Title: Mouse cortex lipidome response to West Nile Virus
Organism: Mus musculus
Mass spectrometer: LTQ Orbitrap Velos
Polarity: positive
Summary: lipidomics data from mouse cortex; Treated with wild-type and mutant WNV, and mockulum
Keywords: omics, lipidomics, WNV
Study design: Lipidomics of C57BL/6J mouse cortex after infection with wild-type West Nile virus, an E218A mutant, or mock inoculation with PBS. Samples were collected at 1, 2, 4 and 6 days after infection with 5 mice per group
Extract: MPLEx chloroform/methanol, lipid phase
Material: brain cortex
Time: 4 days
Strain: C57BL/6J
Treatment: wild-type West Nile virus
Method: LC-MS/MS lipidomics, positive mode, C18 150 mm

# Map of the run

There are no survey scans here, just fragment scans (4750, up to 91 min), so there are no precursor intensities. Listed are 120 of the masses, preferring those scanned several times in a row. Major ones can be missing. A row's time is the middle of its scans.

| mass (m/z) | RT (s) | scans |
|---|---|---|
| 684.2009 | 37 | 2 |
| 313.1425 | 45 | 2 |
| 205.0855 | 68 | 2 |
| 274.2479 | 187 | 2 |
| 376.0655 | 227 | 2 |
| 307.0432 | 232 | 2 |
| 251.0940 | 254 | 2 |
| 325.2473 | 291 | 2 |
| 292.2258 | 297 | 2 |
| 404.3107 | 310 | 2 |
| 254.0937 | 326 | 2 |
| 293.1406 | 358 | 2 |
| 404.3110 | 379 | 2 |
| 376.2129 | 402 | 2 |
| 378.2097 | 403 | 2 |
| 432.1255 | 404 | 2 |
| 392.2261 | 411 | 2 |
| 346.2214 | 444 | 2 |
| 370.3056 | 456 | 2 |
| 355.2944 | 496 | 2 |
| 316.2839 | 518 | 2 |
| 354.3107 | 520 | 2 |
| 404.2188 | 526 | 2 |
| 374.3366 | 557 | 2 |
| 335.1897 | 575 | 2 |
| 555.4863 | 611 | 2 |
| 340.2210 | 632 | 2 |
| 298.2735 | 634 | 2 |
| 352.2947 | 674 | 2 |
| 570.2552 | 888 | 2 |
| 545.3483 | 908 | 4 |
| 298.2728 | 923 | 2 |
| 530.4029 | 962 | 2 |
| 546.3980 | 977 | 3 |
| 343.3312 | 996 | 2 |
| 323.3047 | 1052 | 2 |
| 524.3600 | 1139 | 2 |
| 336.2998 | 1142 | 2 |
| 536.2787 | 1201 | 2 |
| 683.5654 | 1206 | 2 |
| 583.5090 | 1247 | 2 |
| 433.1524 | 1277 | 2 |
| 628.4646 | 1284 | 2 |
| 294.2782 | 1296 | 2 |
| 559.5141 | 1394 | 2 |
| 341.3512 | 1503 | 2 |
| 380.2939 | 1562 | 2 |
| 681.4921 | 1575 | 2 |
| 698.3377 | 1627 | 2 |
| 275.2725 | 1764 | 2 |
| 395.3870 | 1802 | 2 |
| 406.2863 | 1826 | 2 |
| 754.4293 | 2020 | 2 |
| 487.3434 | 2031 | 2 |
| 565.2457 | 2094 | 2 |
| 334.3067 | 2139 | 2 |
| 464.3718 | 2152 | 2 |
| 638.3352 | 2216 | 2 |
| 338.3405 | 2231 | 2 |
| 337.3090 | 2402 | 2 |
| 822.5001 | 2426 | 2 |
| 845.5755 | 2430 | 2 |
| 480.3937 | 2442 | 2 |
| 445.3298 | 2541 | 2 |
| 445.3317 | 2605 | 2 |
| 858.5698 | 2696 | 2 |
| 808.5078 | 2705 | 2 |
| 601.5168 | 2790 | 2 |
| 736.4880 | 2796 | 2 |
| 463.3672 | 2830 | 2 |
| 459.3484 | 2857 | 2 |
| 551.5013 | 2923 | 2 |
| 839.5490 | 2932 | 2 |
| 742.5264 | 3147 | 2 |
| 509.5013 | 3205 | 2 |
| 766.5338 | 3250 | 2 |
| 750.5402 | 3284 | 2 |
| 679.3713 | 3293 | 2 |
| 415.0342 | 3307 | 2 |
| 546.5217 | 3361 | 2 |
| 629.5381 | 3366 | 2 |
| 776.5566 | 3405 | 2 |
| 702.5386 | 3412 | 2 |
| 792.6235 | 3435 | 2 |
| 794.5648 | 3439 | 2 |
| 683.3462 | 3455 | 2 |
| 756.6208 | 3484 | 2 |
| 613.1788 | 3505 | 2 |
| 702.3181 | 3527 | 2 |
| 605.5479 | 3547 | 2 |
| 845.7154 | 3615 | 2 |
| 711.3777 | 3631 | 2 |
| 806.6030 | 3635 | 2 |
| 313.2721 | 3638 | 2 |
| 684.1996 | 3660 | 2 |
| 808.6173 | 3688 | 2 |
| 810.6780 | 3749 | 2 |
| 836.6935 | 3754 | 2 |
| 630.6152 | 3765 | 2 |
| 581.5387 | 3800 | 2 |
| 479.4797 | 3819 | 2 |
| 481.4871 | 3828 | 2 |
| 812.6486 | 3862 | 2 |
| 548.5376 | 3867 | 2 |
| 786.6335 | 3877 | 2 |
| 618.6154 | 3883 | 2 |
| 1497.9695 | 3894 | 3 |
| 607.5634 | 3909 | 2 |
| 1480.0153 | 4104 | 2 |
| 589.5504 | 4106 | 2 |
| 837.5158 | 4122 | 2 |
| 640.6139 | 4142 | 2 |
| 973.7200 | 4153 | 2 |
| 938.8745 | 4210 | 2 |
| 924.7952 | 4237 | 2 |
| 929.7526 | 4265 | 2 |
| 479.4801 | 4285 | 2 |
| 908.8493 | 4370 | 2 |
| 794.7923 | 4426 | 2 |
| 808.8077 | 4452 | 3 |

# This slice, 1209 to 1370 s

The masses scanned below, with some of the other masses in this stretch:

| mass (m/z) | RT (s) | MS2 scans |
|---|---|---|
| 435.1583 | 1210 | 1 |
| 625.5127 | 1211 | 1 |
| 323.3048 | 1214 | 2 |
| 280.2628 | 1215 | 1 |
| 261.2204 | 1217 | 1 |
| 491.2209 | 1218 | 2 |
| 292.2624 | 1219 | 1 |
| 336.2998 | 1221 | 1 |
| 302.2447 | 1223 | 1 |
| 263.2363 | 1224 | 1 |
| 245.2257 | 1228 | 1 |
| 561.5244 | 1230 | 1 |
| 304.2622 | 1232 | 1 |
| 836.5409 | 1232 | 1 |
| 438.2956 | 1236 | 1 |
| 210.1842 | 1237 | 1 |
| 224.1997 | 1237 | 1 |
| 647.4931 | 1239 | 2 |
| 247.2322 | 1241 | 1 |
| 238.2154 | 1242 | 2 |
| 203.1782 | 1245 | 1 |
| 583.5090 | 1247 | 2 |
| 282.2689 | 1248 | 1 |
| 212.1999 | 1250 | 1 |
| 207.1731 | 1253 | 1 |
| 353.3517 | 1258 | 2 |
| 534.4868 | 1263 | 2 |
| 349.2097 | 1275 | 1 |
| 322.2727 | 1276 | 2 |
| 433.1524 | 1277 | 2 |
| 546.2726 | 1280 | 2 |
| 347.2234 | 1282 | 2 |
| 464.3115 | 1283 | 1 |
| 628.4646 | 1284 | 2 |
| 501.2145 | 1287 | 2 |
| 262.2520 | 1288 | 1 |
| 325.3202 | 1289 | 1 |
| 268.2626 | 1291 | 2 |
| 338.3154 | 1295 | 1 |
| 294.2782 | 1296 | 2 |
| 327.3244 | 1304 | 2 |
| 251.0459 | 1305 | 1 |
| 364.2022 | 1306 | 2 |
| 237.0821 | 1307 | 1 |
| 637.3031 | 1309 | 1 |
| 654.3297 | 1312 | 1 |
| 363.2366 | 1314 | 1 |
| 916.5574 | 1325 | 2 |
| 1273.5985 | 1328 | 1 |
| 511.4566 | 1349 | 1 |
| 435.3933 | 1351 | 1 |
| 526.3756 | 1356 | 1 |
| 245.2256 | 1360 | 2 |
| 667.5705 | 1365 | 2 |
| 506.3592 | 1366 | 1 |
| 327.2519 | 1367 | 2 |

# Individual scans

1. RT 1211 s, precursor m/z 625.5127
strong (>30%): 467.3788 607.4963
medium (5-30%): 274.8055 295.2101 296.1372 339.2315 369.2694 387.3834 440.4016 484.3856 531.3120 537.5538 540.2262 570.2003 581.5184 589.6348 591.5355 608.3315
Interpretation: Tentative composition C36H69N2O6+. A better scan would help confirm this.

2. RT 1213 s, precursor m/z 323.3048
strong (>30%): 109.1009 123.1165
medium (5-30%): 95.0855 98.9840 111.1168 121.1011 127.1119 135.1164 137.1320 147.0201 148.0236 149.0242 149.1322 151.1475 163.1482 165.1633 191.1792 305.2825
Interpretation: Likely formula C20H38N2O ([M+H]+, ion C20H39N2O+).
Peaks: m/z 95.0855 C7H11+ | m/z 109.1009 C8H13+ | m/z 111.1168 C8H15+ | m/z 121.1011 C9H13+ | m/z 123.1165 C9H15+ | m/z 127.1119 C8H15O+ | m/z 135.1164 C10H15+ | m/z 137.1320 C10H17+ | m/z 149.1322 C11H17+ | m/z 151.1475 C11H19+ | m/z 163.1482 C12H19+ | m/z 165.1633 C12H21+ | m/z 191.1792 C14H23+

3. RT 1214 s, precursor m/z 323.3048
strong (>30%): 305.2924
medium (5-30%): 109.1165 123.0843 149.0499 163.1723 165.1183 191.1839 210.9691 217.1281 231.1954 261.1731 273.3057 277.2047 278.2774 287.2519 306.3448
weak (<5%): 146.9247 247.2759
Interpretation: Tentative composition C20H39N2O+. A better scan would help confirm this.

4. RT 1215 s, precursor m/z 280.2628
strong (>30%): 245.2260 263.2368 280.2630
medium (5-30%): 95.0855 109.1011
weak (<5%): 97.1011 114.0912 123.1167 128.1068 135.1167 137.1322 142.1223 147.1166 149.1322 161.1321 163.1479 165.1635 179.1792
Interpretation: Ion formula C18H34NO+; adduct and structure open. Class: Fatty Acyls.
Peaks: m/z 95.0855 C7H11+ | m/z 97.1011 C7H13+ | m/z 109.1011 C8H13+ | m/z 114.0912 C6H12NO+ | m/z 123.1167 C9H15+ | m/z 128.1068 C7H14NO+ | m/z 135.1167 C10H15+ | m/z 137.1322 C10H17+ | m/z 142.1223 C8H16NO+ | m/z 147.1166 C11H15+ | m/z 149.1322 C11H17+ | m/z 163.1479 C12H19+ | m/z 165.1635 C12H21+ | m/z 179.1792 C13H23+ | m/z 245.2260 C18H29+ (H2O + NH3 lost) | m/z 263.2368 C18H31O+ (NH3 lost) | m/z 280.2630 precursor

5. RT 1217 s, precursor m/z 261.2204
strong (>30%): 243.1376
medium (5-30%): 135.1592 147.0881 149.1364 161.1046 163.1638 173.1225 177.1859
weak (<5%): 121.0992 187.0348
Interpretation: Ion formula C18H29O+; adduct and structure open. A better scan would help confirm this. Much of the strong signal is not assigned to this ion.

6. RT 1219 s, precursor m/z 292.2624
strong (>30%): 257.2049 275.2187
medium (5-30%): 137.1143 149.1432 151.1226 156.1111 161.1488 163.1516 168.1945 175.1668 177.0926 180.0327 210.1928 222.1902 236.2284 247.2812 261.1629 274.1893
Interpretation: Tentative composition C19H34NO+. Much of the strong signal is not assigned to this ion.

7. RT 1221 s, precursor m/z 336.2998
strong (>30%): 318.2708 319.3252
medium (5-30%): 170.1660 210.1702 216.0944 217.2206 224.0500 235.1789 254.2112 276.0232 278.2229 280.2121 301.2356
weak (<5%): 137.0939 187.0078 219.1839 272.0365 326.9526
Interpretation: Tentative composition C20H38N3O+. A better scan would help confirm this. Much of the strong signal is not assigned to this ion.

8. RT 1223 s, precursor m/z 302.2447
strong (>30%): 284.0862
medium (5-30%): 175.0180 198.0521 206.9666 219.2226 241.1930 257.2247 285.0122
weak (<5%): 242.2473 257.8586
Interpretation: Ion formula C18H33NNaO+; adduct and structure open. This ion alone may not settle the call.

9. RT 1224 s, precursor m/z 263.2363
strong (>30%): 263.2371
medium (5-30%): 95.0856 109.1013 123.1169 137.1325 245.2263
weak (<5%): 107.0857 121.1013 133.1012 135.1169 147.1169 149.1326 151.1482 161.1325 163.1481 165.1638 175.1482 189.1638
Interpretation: Probably FA 18:2, C18H32O2, as [M+H-H2O]+.
Peaks: m/z 95.0856 C7H11+ | m/z 107.0857 C8H11+ | m/z 109.1013 C8H13+ | m/z 121.1013 C9H13+ | m/z 123.1169 C9H15+ | m/z 133.1012 C10H13+ | m/z 135.1169 C10H15+ | m/z 137.1325 C10H17+ | m/z 147.1169 C11H15+ | m/z 149.1326 C11H17+ | m/z 151.1482 C11H19+ | m/z 161.1325 C12H17+ | m/z 163.1481 C12H19+ | m/z 165.1638 C12H21+ (C6H10O lost) | m/z 175.1482 C13H19+ (C5H12O lost) | m/z 189.1638 C14H21+ (C4H10O lost) | m/z 245.2263 C18H29+ (H2O lost) | m/z 263.2371 precursor

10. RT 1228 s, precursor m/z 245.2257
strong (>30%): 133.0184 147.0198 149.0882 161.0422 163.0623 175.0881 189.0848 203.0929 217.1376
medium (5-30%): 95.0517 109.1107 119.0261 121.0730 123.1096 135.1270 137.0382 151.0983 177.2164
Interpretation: Ion formula C18H29+; adduct and structure open. A better scan would help confirm this. Much of the strong signal is not assigned to this ion.

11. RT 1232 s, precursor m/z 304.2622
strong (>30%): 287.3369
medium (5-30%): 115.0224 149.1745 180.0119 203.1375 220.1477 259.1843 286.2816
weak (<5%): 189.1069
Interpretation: Ion formula C20H34NO+; adduct and structure open. A better scan would help confirm this. Much of the strong signal is not assigned to this ion.

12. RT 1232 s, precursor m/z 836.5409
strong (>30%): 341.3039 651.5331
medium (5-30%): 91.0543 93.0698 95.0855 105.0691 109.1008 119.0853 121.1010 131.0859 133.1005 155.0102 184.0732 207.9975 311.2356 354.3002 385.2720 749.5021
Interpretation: phosphatidylserine; PS 40:6; C46H78NO10P; [M+H]+. Sum composition; the individual chains are not resolved.
Peaks: m/z 91.0543 C7H7+ | m/z 93.0698 C7H9+ | m/z 95.0855 C7H11+ | m/z 105.0691 C8H9+ | m/z 109.1008 C8H13+ | m/z 119.0853 C9H11+ | m/z 121.1010 C9H13+ | m/z 131.0859 C10H11+ | m/z 133.1005 C10H13+ | m/z 155.0102 C3H8O5P+ | m/z 341.3039 C21H41O3+ | m/z 354.3002 C21H40NO3+

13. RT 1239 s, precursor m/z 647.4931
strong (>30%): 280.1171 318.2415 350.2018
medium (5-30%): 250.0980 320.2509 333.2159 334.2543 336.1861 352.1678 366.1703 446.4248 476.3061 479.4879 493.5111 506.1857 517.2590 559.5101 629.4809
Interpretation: Tentative composition C36H68N2NaO6+. A better scan would help confirm this.

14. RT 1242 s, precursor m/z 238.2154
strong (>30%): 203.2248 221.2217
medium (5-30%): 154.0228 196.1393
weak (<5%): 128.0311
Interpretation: Ion formula C15H28NO+; adduct and structure open. A better scan would help confirm this. Much of the strong signal is not assigned to this ion.

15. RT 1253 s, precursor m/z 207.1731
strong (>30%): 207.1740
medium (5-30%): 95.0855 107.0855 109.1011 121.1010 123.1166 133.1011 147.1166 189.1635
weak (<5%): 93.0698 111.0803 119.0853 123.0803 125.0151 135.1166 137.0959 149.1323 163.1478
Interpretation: Likely formula C14H22O ([M+H]+, ion C14H23O+).
Peaks: m/z 93.0698 C7H9+ | m/z 95.0855 C7H11+ | m/z 107.0855 C8H11+ | m/z 109.1011 C8H13+ (C6H10O lost) | m/z 111.0803 C7H11O+ (C7H12 lost) | m/z 119.0853 C9H11+ (C5H12O lost) | m/z 121.1010 C9H13+ (C5H10O lost) | m/z 123.0803 C8H11O+ (C6H12 lost) | m/z 123.1166 C9H15+ (C5H8O lost) | m/z 133.1011 C10H13+ (C4H10O lost) | m/z 135.1166 C10H15+ (C4H8O lost) | m/z 137.0959 C9H13O+ (C5H10 lost) | m/z 147.1166 C11H15+ (C3H8O lost) | m/z 149.1323 C11H17+ (C3H6O lost) | m/z 163.1478 C12H19+ (C2H4O lost) | m/z 189.1635 C14H21+ (H2O lost) | m/z 207.1740 precursor

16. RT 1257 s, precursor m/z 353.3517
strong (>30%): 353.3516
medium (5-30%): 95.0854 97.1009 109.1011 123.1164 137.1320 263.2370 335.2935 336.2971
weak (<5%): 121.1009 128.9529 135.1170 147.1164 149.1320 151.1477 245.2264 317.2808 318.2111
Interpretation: Low-mass fragments fit 151.1477 C11H19+, 149.1320 C11H17+, 147.1164 C11H15+, 137.1320 C10H17+, 135.1170 C10H15+, 123.1164 C9H15+, 121.1009 C9H13+, 109.1011 C8H13+, 97.1009 C7H13+, 95.0854 C7H11+. No formula scored well. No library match.

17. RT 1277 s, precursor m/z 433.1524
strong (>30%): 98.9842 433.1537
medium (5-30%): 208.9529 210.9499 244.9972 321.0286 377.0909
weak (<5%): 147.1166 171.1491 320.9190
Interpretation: Neutral losses: C4H8 to 377.0909. Low-mass fragments fit 147.1166 C11H15+. No formula scored well. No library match.

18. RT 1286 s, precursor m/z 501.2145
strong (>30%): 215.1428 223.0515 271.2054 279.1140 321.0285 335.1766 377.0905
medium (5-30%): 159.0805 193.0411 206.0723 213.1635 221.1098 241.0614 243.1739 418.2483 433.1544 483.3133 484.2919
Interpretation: Ranked ion formulas (unconfirmed): C24H39O7P2+ 0.19. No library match.

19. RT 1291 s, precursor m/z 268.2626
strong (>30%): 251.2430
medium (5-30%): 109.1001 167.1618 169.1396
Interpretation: Tentative composition C17H34NO+. Much of the strong signal is not assigned to this ion.

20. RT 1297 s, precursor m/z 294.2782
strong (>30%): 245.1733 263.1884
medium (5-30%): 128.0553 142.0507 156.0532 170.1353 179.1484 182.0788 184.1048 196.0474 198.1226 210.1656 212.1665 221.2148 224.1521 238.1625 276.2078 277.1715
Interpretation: Ion formula C19H36NO+; adduct and structure open. A better scan would help confirm this. Much of the strong signal is not assigned to this ion.

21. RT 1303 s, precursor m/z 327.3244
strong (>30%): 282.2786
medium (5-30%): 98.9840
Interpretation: Tentative composition C21H43O2+.

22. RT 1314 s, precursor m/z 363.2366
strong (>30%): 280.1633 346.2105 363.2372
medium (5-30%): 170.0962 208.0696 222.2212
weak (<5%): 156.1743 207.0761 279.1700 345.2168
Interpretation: Neutral losses: NH3 to 346.2105. Low-mass fragments fit 156.1743 C10H22N+. No formula scored well. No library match.

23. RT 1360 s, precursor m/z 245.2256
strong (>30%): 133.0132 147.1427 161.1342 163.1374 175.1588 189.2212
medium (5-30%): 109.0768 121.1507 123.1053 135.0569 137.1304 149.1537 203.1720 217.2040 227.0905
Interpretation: Ion formula C18H29+; adduct and structure open. A better scan would help confirm this. Much of the strong signal is not assigned to this ion.

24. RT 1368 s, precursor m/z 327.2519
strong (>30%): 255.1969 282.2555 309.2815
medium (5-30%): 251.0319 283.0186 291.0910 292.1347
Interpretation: Ion formula C19H35O4+; adduct and structure open. A better scan would help confirm this.

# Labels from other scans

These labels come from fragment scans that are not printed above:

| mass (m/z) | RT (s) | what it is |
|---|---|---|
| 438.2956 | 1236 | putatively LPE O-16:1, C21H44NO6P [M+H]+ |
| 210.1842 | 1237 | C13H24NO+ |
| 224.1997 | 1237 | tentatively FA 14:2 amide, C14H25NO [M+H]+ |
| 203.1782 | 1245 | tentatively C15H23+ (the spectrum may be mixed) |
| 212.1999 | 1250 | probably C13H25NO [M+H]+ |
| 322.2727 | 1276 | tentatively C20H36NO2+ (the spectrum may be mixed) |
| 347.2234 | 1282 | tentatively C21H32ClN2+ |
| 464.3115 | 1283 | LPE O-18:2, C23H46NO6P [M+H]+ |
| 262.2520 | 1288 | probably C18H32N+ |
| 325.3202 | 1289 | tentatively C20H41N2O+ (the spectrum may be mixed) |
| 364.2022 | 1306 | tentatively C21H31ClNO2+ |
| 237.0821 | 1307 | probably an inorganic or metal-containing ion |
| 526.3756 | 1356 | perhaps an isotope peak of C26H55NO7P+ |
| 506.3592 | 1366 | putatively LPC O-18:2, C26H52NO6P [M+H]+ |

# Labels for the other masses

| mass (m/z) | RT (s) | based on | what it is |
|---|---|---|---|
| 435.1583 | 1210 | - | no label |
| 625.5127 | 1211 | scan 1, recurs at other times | tentatively C36H69N2O6+ (perhaps background, or a peak's tail) |
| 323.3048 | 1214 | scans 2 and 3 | probably C20H38N2O [M+H]+ |
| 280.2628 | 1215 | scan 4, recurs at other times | C18H34NO+ (perhaps background, or a peak's tail) |
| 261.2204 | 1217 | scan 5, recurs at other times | probably C18H29O+ (the spectrum may be mixed) (perhaps background, or a peak's tail) |
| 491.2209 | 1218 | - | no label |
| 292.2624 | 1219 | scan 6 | tentatively C19H34NO+ (the spectrum may be mixed) |
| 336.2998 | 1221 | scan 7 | tentatively C20H38N3O+ (the spectrum may be mixed) |
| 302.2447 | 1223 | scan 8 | probably C18H33NNaO+ |
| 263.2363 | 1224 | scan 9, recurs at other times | likely FA 18:2, C18H32O2 [M+H-H2O]+ (perhaps background, or a peak's tail) |
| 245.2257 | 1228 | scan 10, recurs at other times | probably C18H29+ (the spectrum may be mixed) (perhaps background, or a peak's tail) |
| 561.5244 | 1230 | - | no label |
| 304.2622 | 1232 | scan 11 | probably C20H34NO+ (the spectrum may be mixed) |
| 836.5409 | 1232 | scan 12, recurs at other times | PS 40:6, C46H78NO10P [M+H]+ (perhaps background, or a peak's tail) |
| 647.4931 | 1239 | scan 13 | tentatively C36H68N2NaO6+ |
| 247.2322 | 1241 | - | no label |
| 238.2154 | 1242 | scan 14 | probably C15H28NO+ (the spectrum may be mixed) |
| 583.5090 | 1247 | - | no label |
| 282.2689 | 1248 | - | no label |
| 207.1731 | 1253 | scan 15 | probably C14H22O [M+H]+ |
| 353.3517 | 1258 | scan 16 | no label |
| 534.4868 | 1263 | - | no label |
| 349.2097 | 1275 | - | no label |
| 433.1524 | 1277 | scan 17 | no label |
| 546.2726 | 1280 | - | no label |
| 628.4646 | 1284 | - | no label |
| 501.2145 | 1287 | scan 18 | no label |
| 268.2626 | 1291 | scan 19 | tentatively C17H34NO+ (the spectrum may be mixed) |
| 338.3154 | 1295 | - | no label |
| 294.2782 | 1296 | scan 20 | probably C19H36NO+ (the spectrum may be mixed) |
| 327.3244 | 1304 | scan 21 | tentatively C21H43O2+ |
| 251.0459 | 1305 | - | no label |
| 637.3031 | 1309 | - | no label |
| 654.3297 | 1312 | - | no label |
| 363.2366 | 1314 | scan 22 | no label |
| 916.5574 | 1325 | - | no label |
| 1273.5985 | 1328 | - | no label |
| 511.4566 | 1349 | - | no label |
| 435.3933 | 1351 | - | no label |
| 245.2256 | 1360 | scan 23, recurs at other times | probably C18H29+ (the spectrum may be mixed) (perhaps background, or a peak's tail) |
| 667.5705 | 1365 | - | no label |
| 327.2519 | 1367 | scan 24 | probably C19H35O4+ |